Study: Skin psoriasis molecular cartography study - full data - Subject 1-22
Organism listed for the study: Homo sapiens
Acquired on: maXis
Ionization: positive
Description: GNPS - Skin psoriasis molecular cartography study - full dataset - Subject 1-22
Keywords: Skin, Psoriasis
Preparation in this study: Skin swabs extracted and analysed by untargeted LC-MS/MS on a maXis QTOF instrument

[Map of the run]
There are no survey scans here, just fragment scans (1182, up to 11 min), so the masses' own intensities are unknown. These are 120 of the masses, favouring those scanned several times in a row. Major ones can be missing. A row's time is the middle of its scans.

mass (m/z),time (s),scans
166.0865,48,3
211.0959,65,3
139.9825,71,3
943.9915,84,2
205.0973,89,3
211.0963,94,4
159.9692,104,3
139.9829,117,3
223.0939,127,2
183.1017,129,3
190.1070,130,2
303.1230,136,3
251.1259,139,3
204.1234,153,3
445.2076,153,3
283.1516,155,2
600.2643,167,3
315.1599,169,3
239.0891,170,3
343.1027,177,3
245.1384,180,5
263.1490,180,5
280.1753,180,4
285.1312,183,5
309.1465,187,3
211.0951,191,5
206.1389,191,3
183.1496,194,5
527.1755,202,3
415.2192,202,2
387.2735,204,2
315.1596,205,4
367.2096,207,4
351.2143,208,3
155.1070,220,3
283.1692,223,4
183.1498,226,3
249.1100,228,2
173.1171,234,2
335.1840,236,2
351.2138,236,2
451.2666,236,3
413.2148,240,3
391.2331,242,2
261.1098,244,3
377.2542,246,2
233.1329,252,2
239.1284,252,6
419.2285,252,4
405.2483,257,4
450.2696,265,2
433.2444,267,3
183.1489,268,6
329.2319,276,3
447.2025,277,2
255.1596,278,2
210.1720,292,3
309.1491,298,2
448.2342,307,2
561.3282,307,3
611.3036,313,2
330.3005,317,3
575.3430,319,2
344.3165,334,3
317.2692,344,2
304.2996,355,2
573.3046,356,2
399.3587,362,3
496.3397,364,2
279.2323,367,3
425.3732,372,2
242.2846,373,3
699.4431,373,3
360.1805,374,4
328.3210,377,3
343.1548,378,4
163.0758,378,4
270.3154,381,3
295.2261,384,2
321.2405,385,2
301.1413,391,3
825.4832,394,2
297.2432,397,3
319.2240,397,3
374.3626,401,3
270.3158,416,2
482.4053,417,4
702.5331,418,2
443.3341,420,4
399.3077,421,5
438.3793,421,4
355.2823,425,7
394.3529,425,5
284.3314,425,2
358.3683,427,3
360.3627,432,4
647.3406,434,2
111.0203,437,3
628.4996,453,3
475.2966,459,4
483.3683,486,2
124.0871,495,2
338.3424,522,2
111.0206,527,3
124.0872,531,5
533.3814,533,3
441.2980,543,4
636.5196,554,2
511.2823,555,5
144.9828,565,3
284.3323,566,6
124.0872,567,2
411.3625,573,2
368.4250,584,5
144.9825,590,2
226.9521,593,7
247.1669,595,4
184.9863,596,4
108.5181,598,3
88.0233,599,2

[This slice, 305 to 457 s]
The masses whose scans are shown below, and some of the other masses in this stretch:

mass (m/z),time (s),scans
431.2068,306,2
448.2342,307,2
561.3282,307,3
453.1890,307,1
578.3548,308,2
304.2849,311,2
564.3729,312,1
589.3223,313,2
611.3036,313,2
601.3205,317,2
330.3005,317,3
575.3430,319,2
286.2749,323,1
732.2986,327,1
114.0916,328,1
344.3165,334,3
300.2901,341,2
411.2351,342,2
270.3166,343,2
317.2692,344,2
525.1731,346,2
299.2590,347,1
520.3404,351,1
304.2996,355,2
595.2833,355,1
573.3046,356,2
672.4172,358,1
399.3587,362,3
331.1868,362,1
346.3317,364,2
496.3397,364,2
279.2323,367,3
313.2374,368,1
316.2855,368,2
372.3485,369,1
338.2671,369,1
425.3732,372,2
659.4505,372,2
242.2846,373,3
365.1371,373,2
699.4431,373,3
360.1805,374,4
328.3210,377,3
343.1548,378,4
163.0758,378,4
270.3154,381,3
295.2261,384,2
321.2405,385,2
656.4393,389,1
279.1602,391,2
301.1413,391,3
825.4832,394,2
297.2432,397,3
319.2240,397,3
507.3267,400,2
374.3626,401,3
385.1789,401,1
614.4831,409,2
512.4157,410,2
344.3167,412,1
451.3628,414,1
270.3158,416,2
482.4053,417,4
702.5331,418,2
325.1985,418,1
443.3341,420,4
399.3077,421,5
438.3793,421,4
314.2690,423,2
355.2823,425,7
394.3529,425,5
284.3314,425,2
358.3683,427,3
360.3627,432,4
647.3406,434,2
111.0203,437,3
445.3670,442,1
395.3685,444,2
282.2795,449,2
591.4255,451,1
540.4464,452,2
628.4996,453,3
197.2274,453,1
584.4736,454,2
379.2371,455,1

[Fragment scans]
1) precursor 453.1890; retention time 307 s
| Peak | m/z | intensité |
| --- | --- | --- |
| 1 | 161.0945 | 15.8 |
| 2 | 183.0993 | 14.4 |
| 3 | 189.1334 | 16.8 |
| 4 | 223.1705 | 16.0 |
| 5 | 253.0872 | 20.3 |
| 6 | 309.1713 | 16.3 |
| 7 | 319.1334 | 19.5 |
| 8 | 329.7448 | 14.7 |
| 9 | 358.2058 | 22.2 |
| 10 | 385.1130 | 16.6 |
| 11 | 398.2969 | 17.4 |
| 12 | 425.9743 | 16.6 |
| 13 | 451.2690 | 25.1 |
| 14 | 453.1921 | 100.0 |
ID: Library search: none. Formula: undetermined.

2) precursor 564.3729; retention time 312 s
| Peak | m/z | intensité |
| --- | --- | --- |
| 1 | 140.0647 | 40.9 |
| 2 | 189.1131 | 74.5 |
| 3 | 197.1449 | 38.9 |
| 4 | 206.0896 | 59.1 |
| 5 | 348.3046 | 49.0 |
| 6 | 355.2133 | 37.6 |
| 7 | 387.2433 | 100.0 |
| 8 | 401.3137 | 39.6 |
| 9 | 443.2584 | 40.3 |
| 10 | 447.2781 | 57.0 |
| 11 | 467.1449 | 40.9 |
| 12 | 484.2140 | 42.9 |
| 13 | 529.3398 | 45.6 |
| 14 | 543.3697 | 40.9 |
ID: Ion formula probably C28H54NO10+. This scan alone may not settle the call.

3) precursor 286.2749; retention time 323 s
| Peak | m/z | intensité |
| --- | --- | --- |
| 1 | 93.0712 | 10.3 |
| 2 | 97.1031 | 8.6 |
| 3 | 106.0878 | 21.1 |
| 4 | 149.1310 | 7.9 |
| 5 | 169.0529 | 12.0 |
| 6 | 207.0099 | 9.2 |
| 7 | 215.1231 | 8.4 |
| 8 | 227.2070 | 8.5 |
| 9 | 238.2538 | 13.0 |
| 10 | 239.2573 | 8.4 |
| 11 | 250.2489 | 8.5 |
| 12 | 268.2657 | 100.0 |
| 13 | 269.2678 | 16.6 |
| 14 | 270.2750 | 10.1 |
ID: Composition C17H36NO2+; not identified further. This scan alone may not settle the call.

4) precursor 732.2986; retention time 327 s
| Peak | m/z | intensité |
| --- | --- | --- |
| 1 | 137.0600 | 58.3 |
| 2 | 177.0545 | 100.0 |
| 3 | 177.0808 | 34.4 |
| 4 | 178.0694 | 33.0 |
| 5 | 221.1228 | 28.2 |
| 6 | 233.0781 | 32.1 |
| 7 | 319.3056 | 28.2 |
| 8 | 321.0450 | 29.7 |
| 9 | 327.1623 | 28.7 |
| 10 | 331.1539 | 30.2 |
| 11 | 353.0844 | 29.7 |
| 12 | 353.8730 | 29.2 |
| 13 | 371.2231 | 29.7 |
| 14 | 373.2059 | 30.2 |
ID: Ion formula probably C40H46NO12+. This ion alone may not settle the call. (p = 0.59).
Assigned peaks: m/z 137.0600 C8H9O2+ | m/z 177.0545 C10H9O3+ | m/z 178.0694 C6H12NO5+ | m/z 321.0450 C11H13O11+ | m/z 331.1539 C19H23O5+ | m/z 353.0844 C16H17O9+ | m/z 371.2231 C23H31O4+ | m/z 373.2059 C15H33O10+

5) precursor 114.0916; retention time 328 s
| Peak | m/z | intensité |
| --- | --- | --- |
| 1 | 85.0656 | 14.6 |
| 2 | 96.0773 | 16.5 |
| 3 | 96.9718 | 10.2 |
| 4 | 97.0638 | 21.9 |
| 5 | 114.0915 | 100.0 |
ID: Composition C6H12NO+; not identified further. (p = 0.99).
Assigned peaks: m/z 85.0656 C5H9O+ loss of CH3N | m/z 97.0638 C6H9O+ loss of NH3 | m/z 114.0915 C6H12NO+ precursor

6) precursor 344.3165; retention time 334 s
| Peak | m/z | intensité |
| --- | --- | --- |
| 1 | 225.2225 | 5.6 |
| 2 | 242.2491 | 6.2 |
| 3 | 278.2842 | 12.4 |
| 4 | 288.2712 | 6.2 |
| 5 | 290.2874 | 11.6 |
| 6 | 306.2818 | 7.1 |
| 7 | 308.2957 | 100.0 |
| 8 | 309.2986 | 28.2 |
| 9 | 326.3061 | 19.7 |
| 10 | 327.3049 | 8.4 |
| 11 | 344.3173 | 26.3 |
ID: Likely formula C20H41NO3 ([M+H]+, ion C20H42NO3+). (p = 0.96).
Assigned peaks: m/z 225.2225 C15H29O+ | m/z 242.2491 C15H32NO+ | m/z 278.2842 C19H36N+ | m/z 308.2957 C20H38NO+ loss of 2 H2O | m/z 326.3061 C20H40NO2+ loss of H2O | m/z 344.3173 C20H42NO3+ precursor

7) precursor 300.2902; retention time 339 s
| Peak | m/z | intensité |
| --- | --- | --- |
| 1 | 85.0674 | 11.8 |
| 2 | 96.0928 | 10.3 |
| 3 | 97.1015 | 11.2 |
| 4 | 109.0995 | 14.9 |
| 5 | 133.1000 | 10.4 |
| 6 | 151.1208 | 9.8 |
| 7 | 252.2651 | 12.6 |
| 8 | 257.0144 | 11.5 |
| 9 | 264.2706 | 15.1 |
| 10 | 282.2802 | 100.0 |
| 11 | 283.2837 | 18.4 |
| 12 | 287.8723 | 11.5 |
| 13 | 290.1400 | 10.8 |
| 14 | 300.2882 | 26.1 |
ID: Composition C18H38NO2+; not identified further. (p = 0.99).
Assigned peaks: m/z 97.1015 C7H13+ | m/z 133.1000 C10H13+ | m/z 282.2802 C18H36NO+ loss of H2O | m/z 300.2882 C18H38NO2+ precursor

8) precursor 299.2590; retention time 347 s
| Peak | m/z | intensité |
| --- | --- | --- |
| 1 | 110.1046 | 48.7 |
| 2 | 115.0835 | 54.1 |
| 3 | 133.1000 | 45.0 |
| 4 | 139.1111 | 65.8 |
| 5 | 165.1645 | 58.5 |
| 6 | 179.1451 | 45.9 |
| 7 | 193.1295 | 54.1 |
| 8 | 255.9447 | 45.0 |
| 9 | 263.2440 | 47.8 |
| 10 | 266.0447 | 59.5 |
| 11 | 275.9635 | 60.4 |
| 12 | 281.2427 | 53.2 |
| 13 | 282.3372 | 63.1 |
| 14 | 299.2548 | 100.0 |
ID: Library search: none. Formula: undetermined. By mass alone: 165.1645 C12H21+.

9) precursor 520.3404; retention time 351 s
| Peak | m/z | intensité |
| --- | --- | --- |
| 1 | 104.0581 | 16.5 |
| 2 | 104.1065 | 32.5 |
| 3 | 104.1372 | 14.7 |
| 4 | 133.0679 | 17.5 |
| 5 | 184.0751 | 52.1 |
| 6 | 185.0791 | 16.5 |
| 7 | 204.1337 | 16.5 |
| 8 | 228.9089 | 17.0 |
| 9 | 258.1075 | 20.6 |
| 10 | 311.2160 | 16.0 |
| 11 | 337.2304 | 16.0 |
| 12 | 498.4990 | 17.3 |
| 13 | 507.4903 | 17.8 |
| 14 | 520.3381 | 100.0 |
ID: LPC 18:2, C26H50NO7P, [M+H]+; lysophosphatidylcholine by its class-specific fragments.
Assigned peaks: m/z 104.1065 C5H14NO+ | m/z 184.0751 C12H10NO+ | m/z 520.3381 C26H51NO7P+ precursor

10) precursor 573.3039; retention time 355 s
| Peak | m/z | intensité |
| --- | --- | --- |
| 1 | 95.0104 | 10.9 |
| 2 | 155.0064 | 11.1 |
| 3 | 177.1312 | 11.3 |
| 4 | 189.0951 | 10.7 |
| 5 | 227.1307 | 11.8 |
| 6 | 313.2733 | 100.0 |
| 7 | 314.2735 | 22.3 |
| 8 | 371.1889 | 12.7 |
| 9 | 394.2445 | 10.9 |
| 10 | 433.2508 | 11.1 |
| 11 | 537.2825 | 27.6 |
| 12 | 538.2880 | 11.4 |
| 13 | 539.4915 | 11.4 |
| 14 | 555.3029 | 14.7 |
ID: Tentatively the lipid LPI 16:0 (C25H49O12P, [M+H]+). This scan alone may not settle the call. (p = 0.59).
Assigned peaks: m/z 313.2733 C19H37O3+ | m/z 537.2825 C25H46O10P+ loss of 2 H2O

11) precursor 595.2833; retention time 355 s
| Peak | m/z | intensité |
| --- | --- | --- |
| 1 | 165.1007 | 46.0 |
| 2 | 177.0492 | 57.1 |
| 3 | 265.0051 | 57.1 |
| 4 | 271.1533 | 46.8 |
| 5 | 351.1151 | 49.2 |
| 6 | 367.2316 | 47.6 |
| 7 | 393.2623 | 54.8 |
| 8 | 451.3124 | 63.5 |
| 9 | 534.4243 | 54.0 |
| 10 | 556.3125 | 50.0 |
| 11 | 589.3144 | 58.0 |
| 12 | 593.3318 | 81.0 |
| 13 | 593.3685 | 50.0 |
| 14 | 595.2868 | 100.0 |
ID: Comes out with scan 10, and the two masses fit one molecule, C25H49O12P, as [M+H]+ there and [M+Na]+ here. The ion is then C25H49NaO12P+.

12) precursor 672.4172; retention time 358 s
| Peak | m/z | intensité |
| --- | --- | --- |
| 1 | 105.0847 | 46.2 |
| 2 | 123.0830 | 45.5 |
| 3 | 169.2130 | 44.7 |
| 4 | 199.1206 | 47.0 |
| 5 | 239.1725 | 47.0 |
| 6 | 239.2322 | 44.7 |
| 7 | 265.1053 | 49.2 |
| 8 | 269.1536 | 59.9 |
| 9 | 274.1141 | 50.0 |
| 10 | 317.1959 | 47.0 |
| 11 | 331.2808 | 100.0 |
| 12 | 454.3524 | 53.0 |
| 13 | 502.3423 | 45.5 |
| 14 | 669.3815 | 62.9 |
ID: Ion formula probably C31H62NO14+. This scan alone may not settle the call.

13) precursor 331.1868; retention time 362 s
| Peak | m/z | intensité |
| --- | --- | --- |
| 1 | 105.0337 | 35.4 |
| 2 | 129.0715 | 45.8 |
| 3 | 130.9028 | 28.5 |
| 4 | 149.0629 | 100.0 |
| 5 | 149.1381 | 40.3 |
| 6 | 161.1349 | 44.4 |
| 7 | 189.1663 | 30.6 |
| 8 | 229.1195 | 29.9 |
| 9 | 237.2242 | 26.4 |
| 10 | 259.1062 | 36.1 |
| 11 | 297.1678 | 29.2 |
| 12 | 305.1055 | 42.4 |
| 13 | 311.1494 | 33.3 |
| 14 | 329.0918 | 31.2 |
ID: Composition C18H28NaO4+; not identified further. This ion alone may not settle the call. Some main peaks are unassigned, so the spectrum may be mixed.

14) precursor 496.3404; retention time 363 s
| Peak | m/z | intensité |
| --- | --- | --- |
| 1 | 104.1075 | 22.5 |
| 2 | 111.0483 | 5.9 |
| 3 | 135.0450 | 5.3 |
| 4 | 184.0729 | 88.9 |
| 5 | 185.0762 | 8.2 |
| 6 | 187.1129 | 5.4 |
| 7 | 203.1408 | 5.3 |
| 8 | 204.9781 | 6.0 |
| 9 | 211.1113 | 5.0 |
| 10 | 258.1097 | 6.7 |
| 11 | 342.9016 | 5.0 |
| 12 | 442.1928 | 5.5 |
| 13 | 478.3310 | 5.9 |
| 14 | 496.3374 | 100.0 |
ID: Lipid: LPC 16:0 (C24H50NO7P, [M+H]+).
Assigned peaks: m/z 104.1075 C5H14NO+ | m/z 135.0450 C8H7O2+ | m/z 184.0729 C5H15NO4P+ | m/z 187.1129 C13H15O+ | m/z 211.1113 C15H15O+ | m/z 258.1097 C8H21NO6P+ | m/z 478.3310 C24H49NO6P+ loss of H2O | m/z 496.3374 C24H51NO7P+ precursor

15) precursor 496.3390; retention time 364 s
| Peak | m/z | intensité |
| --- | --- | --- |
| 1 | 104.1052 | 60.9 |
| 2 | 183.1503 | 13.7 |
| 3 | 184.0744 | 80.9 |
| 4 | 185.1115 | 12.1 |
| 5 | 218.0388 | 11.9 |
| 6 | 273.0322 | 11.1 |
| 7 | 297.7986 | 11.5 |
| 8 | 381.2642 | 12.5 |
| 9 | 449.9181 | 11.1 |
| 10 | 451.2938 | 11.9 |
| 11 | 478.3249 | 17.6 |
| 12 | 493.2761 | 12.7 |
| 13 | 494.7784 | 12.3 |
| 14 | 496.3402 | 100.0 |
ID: Composition C24H51NO7P+; not identified further.

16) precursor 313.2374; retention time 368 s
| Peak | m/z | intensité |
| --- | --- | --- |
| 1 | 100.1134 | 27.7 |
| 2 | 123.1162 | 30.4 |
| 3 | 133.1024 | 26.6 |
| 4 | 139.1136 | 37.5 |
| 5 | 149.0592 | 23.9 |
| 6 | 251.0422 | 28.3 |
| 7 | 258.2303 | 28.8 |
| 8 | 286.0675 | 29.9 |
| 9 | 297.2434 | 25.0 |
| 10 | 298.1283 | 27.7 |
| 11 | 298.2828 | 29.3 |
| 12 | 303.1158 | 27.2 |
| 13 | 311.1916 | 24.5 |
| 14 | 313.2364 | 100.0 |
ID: Ion formula probably C18H33O4+. This ion alone may not settle the call. Some main peaks are unassigned, so the spectrum may be mixed.

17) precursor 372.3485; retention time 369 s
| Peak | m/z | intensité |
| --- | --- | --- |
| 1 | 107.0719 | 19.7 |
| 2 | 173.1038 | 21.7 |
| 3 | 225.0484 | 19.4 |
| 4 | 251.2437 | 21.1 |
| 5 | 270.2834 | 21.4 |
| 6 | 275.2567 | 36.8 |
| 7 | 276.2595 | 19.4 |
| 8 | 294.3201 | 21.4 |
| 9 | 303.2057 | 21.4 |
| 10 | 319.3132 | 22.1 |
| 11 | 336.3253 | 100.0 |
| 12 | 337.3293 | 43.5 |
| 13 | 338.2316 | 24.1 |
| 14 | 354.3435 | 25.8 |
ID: Ion formula probably C22H46NO3+. Some main peaks are unassigned, so the spectrum may be mixed.

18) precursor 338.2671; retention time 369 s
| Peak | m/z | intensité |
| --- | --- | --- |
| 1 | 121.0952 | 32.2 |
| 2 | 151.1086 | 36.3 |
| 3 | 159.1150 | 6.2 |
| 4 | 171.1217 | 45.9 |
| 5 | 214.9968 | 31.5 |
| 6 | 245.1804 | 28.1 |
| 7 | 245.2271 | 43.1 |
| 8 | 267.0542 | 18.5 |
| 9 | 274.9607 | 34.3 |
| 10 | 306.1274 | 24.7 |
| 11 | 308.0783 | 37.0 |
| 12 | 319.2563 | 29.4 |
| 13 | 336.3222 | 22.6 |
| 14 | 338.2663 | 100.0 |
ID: Composition C18H37NNaO3+; not identified further. This ion alone may not settle the call.

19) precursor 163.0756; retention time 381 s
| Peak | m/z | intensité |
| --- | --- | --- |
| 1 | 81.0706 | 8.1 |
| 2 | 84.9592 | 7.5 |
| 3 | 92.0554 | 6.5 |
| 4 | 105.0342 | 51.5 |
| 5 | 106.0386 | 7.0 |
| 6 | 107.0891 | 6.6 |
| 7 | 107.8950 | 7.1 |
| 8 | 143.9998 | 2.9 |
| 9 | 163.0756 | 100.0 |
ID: Likely formula C10H10O2 ([M+H]+, ion C10H11O2+). (p = 0.97).
Possible structures for C10H10O2 [M+H]+ (probability): Benzoylacetone, CC(=O)CC(=O)c1ccccc1 (41%) | 1-(7-methoxycyclohepta-1,3,4,6-tetraen-1-yl)ethanone, COC1=CC=C=CC=C1C(C)=O (13%) | 5-methylidene-4-oxatricyclo[5.2.1.02,6]dec-8-en-3-one, C=C1OC(=O)C2C3C=CC(C3)C12 (10%) | Allyl benzoate, C=CCOC(=O)c1ccccc1 (10%) | none of these (26%)
Assigned peaks: m/z 81.0706 C6H9+ loss of C4H2O2 | m/z 105.0342 C7H5O+ loss of C3H6O | m/z 163.0756 C10H11O2+ precursor

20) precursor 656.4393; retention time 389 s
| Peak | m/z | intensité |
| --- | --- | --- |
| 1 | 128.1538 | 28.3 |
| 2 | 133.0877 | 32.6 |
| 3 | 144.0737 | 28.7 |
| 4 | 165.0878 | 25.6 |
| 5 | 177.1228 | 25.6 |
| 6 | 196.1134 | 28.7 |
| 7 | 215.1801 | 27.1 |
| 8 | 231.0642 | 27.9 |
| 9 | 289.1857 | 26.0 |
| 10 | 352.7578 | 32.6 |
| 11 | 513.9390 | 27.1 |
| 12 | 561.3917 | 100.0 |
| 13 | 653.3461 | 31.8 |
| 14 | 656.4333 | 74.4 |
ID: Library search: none. Formula: undetermined.

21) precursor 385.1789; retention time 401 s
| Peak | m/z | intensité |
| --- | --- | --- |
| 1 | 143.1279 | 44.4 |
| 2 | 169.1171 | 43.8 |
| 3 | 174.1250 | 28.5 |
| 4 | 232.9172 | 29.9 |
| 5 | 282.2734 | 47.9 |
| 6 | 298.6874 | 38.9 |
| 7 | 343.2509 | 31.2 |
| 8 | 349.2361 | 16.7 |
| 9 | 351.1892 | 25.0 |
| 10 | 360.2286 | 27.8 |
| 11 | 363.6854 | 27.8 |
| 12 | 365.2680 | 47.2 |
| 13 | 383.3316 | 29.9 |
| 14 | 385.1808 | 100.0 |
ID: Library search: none. Formula: undetermined. Mass differences fit H2S to 351.1892. By mass alone: 143.1279 C6H15N4+.

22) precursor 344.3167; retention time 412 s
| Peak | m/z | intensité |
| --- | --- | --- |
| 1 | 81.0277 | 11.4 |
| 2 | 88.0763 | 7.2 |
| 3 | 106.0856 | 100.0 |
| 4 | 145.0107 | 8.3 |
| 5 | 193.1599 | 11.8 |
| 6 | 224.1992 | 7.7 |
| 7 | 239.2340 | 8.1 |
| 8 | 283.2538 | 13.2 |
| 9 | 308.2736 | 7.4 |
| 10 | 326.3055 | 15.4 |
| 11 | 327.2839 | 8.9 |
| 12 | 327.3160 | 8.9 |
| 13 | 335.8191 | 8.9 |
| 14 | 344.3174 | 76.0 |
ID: Likely formula C20H41NO3 ([M+H]+, ion C20H42NO3+). (p = 0.80).
Assigned peaks: m/z 88.0763 C4H10NO+ | m/z 106.0856 C4H12NO2+ | m/z 326.3055 C20H40NO2+ loss of H2O | m/z 344.3174 C20H42NO3+ precursor

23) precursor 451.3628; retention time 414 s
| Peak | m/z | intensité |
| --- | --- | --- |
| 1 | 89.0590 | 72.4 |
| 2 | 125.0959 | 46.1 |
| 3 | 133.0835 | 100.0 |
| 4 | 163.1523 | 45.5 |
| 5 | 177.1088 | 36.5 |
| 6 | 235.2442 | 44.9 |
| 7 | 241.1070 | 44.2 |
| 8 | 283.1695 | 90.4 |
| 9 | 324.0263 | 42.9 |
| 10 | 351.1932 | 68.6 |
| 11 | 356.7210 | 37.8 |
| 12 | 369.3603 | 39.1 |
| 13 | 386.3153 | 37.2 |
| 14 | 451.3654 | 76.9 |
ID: Ion formula probably C24H51O7+. Some main peaks are unassigned, so the spectrum may be mixed.

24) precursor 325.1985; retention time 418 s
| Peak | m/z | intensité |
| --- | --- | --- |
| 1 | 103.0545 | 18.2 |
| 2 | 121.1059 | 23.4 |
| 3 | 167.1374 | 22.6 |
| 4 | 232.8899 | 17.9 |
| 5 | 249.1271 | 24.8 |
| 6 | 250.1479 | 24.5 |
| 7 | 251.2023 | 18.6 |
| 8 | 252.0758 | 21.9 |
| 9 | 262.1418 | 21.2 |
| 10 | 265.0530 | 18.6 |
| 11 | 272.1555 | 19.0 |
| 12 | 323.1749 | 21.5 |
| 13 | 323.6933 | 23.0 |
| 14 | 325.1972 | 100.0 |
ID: Composition C16H30NaO5+; not identified further. This ion alone may not settle the call. Some main peaks are unassigned, so the spectrum may be mixed.

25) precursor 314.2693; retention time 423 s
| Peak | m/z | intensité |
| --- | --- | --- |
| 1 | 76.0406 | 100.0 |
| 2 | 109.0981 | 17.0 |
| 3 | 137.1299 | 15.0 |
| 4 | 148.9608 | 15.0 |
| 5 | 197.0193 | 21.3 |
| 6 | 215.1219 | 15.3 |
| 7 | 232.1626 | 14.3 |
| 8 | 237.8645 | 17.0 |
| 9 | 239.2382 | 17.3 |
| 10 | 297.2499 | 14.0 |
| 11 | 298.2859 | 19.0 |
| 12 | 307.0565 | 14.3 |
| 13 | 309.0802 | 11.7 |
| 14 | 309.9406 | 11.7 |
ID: Composition C18H36NO3+; not identified further. Some main peaks are unassigned, so the spectrum may be mixed.

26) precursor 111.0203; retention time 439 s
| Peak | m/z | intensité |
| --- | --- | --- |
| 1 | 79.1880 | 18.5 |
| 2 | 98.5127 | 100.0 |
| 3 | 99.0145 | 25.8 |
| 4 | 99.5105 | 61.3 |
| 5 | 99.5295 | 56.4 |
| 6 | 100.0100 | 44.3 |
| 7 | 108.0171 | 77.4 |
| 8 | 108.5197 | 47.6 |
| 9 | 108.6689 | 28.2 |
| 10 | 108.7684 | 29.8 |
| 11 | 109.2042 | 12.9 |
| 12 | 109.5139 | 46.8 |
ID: Ion formula probably C2H8O3P+. Some main peaks are unassigned, so the spectrum may be mixed.

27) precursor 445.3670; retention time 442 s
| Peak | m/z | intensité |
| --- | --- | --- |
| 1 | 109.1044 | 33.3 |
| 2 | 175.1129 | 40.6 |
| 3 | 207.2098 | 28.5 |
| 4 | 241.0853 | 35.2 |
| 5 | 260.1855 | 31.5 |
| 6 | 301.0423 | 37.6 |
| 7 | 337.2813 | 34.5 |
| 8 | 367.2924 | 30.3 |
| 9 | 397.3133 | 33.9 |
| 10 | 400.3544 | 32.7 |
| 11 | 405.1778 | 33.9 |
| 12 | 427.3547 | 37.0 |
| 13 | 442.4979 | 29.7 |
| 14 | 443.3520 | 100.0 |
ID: Ion formula probably C29H49O3+. Some main peaks are unassigned, so the spectrum may be mixed.

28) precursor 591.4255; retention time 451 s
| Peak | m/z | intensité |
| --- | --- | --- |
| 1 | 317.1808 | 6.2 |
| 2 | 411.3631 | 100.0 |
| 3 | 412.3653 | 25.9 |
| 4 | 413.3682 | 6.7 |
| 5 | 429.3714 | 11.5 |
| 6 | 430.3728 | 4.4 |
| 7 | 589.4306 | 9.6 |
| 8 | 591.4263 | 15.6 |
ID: Likely formula C35H58O7 ([M+H]+, ion C35H59O7+). (p = 0.90).
Possible structures for C35H58O7 [M+H]+ (probability): CCC(CCC(C)C1CCC2C3C(=O)C=C4CC(OC5OC(CO)C(O)C(O)C5O)CCC4(C)C3CCC12C)C(C)C (47%) | none of these (53%)
Assigned peaks: m/z 411.3631 C29H47O+ | m/z 429.3714 C29H49O2+ | m/z 591.4263 C35H59O7+ precursor

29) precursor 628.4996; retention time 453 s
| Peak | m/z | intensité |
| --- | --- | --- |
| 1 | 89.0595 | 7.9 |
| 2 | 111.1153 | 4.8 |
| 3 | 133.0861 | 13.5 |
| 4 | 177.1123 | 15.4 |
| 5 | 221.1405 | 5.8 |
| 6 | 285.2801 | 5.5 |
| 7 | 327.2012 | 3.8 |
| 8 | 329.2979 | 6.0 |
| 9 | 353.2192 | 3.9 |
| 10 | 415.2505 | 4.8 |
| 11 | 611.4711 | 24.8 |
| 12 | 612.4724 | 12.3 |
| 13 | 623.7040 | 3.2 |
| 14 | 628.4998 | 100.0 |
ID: Composition C32H70NO10+; not identified further. (p = 0.98). Likely class: Organooxygen compounds.
Assigned peaks: m/z 89.0595 C4H9O2+ | m/z 133.0861 C6H13O3+ | m/z 177.1123 C8H17O4+ | m/z 221.1405 C13H19NO2+• | m/z 285.2801 C18H37O2+ | m/z 327.2012 C14H31O8+ | m/z 415.2505 C18H39O10+ | m/z 611.4711 C32H67O10+ loss of NH3 | m/z 628.4998 C32H70NO10+ precursor

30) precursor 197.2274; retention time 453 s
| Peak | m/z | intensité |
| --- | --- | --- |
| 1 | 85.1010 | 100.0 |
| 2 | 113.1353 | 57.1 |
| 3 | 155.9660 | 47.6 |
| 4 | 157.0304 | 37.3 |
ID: Composition C14H29+; not identified further. This scan alone may not settle the call.

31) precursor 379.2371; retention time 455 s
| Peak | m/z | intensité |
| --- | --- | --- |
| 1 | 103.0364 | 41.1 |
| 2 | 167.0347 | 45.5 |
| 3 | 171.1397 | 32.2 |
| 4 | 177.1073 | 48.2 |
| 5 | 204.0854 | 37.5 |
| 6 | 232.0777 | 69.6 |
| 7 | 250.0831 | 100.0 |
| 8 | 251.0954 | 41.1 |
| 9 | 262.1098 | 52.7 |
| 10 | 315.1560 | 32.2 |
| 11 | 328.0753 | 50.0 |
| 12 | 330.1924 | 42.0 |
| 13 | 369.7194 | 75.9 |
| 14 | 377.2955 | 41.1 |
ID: Ion formula probably C24H31N2O2+. Some main peaks are unassigned, so the spectrum may be mixed.

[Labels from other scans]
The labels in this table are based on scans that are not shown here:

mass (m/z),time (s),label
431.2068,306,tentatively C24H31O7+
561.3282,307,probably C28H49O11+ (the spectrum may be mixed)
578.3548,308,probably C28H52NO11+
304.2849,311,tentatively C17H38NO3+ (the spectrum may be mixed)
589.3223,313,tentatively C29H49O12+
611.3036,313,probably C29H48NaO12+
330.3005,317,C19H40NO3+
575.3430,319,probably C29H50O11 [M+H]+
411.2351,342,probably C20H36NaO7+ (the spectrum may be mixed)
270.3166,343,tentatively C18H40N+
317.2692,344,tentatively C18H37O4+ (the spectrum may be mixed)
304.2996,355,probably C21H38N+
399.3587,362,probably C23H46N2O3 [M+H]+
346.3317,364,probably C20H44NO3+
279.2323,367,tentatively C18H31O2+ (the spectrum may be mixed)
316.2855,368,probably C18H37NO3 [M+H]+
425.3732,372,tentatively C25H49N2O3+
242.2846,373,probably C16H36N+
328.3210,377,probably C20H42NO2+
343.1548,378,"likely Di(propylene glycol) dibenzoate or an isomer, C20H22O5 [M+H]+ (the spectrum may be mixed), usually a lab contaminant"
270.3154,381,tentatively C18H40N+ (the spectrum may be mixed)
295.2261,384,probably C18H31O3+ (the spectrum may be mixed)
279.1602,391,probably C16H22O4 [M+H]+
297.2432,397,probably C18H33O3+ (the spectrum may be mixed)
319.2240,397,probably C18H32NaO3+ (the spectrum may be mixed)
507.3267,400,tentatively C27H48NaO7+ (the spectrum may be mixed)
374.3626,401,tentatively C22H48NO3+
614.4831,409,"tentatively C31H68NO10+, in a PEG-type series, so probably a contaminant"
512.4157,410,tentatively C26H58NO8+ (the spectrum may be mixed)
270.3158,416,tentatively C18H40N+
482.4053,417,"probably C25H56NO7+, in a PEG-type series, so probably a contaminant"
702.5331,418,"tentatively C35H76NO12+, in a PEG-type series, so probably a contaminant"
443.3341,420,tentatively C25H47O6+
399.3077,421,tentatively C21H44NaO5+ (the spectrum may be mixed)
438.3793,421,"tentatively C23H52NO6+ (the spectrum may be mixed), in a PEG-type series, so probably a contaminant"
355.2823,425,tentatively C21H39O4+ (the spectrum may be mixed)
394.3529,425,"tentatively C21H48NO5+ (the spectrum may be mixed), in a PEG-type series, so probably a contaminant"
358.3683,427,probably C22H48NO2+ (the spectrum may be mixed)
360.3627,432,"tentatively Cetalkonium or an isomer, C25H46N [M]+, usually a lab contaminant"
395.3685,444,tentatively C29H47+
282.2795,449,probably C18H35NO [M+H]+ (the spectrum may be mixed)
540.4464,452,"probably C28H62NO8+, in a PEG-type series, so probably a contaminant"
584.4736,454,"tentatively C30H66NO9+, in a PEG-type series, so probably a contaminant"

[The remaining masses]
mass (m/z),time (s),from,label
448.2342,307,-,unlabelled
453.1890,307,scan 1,unlabelled
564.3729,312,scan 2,tentatively C28H54NO10+
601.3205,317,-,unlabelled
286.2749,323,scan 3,probably C17H36NO2+
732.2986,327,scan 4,tentatively C40H46NO12+
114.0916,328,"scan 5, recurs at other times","C6H12NO+ (perhaps background, or a peak's tail)"
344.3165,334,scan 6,probably C20H41NO3 [M+H]+
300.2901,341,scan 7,C18H38NO2+
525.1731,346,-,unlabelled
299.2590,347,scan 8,unlabelled
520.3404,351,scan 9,"LPC 18:2, C26H50NO7P [M+H]+"
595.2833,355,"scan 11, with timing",probably [M+Na]+ of the molecule that gives 573.3046 (tentatively LPI 16:0)
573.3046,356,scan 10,"tentatively LPI 16:0, C25H49O12P [M+H]+"
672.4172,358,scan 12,tentatively C31H62NO14+
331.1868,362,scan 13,probably C18H28NaO4+ (the spectrum may be mixed)
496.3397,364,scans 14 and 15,"LPC 16:0, C24H50NO7P [M+H]+"
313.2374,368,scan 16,tentatively C18H33O4+ (the spectrum may be mixed)
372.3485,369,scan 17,tentatively C22H46NO3+ (the spectrum may be mixed)
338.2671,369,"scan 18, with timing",probably [M+Na]+ of the molecule that gives 316.2855 (C18H37NO3)
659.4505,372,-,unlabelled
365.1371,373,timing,"probably [M+Na]+ of the molecule that gives 343.1548 (likely Di(propylene glycol) dibenzoate or an isomer), usually a lab contaminant"
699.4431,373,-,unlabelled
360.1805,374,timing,"probably [M+NH4]+ of the molecule that gives 343.1548 (likely Di(propylene glycol) dibenzoate or an isomer), usually a lab contaminant"
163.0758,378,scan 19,probably C10H10O2 [M+H]+
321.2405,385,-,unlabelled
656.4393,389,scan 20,unlabelled
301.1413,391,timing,probably [M+Na]+ of the molecule that gives 279.1602 (C16H22O4)
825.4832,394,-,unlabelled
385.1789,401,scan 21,unlabelled
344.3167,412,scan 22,probably C20H41NO3 [M+H]+
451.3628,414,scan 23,tentatively C24H51O7+ (the spectrum may be mixed)
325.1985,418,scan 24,probably C16H30NaO5+ (the spectrum may be mixed)
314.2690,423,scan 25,probably C18H36NO3+ (the spectrum may be mixed)
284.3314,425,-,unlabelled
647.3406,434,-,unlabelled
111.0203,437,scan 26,tentatively C2H8O3P+ (the spectrum may be mixed)
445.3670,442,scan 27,tentatively C29H49O3+ (the spectrum may be mixed)
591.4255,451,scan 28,probably C35H58O7 [M+H]+
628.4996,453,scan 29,"C32H70NO10+, in a PEG-type series, so probably a contaminant"
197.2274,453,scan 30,probably C14H29+
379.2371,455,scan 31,tentatively C24H31N2O2+ (the spectrum may be mixed)

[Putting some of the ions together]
- At 356 s, 2 masses probably come from one molecule, tentatively LPI 16:0 (C25H49O12P): 573.3046 [M+H]+ and 595.2833 [M+Na]+.
- At 368 s, 2 masses probably come from one molecule, C18H37NO3: 316.2855 [M+H]+ and 338.2671 [M+Na]+.
- At 378 s, 3 masses probably come from one molecule, likely Di(propylene glycol) dibenzoate or an isomer (C20H22O5), usually a lab contaminant: 343.1548 [M+H]+, 365.1371 [M+Na]+ and 360.1805 [M+NH4]+.
- At 391 s, 2 masses probably come from one molecule, C16H22O4: 279.1602 [M+H]+ and 301.1413 [M+Na]+.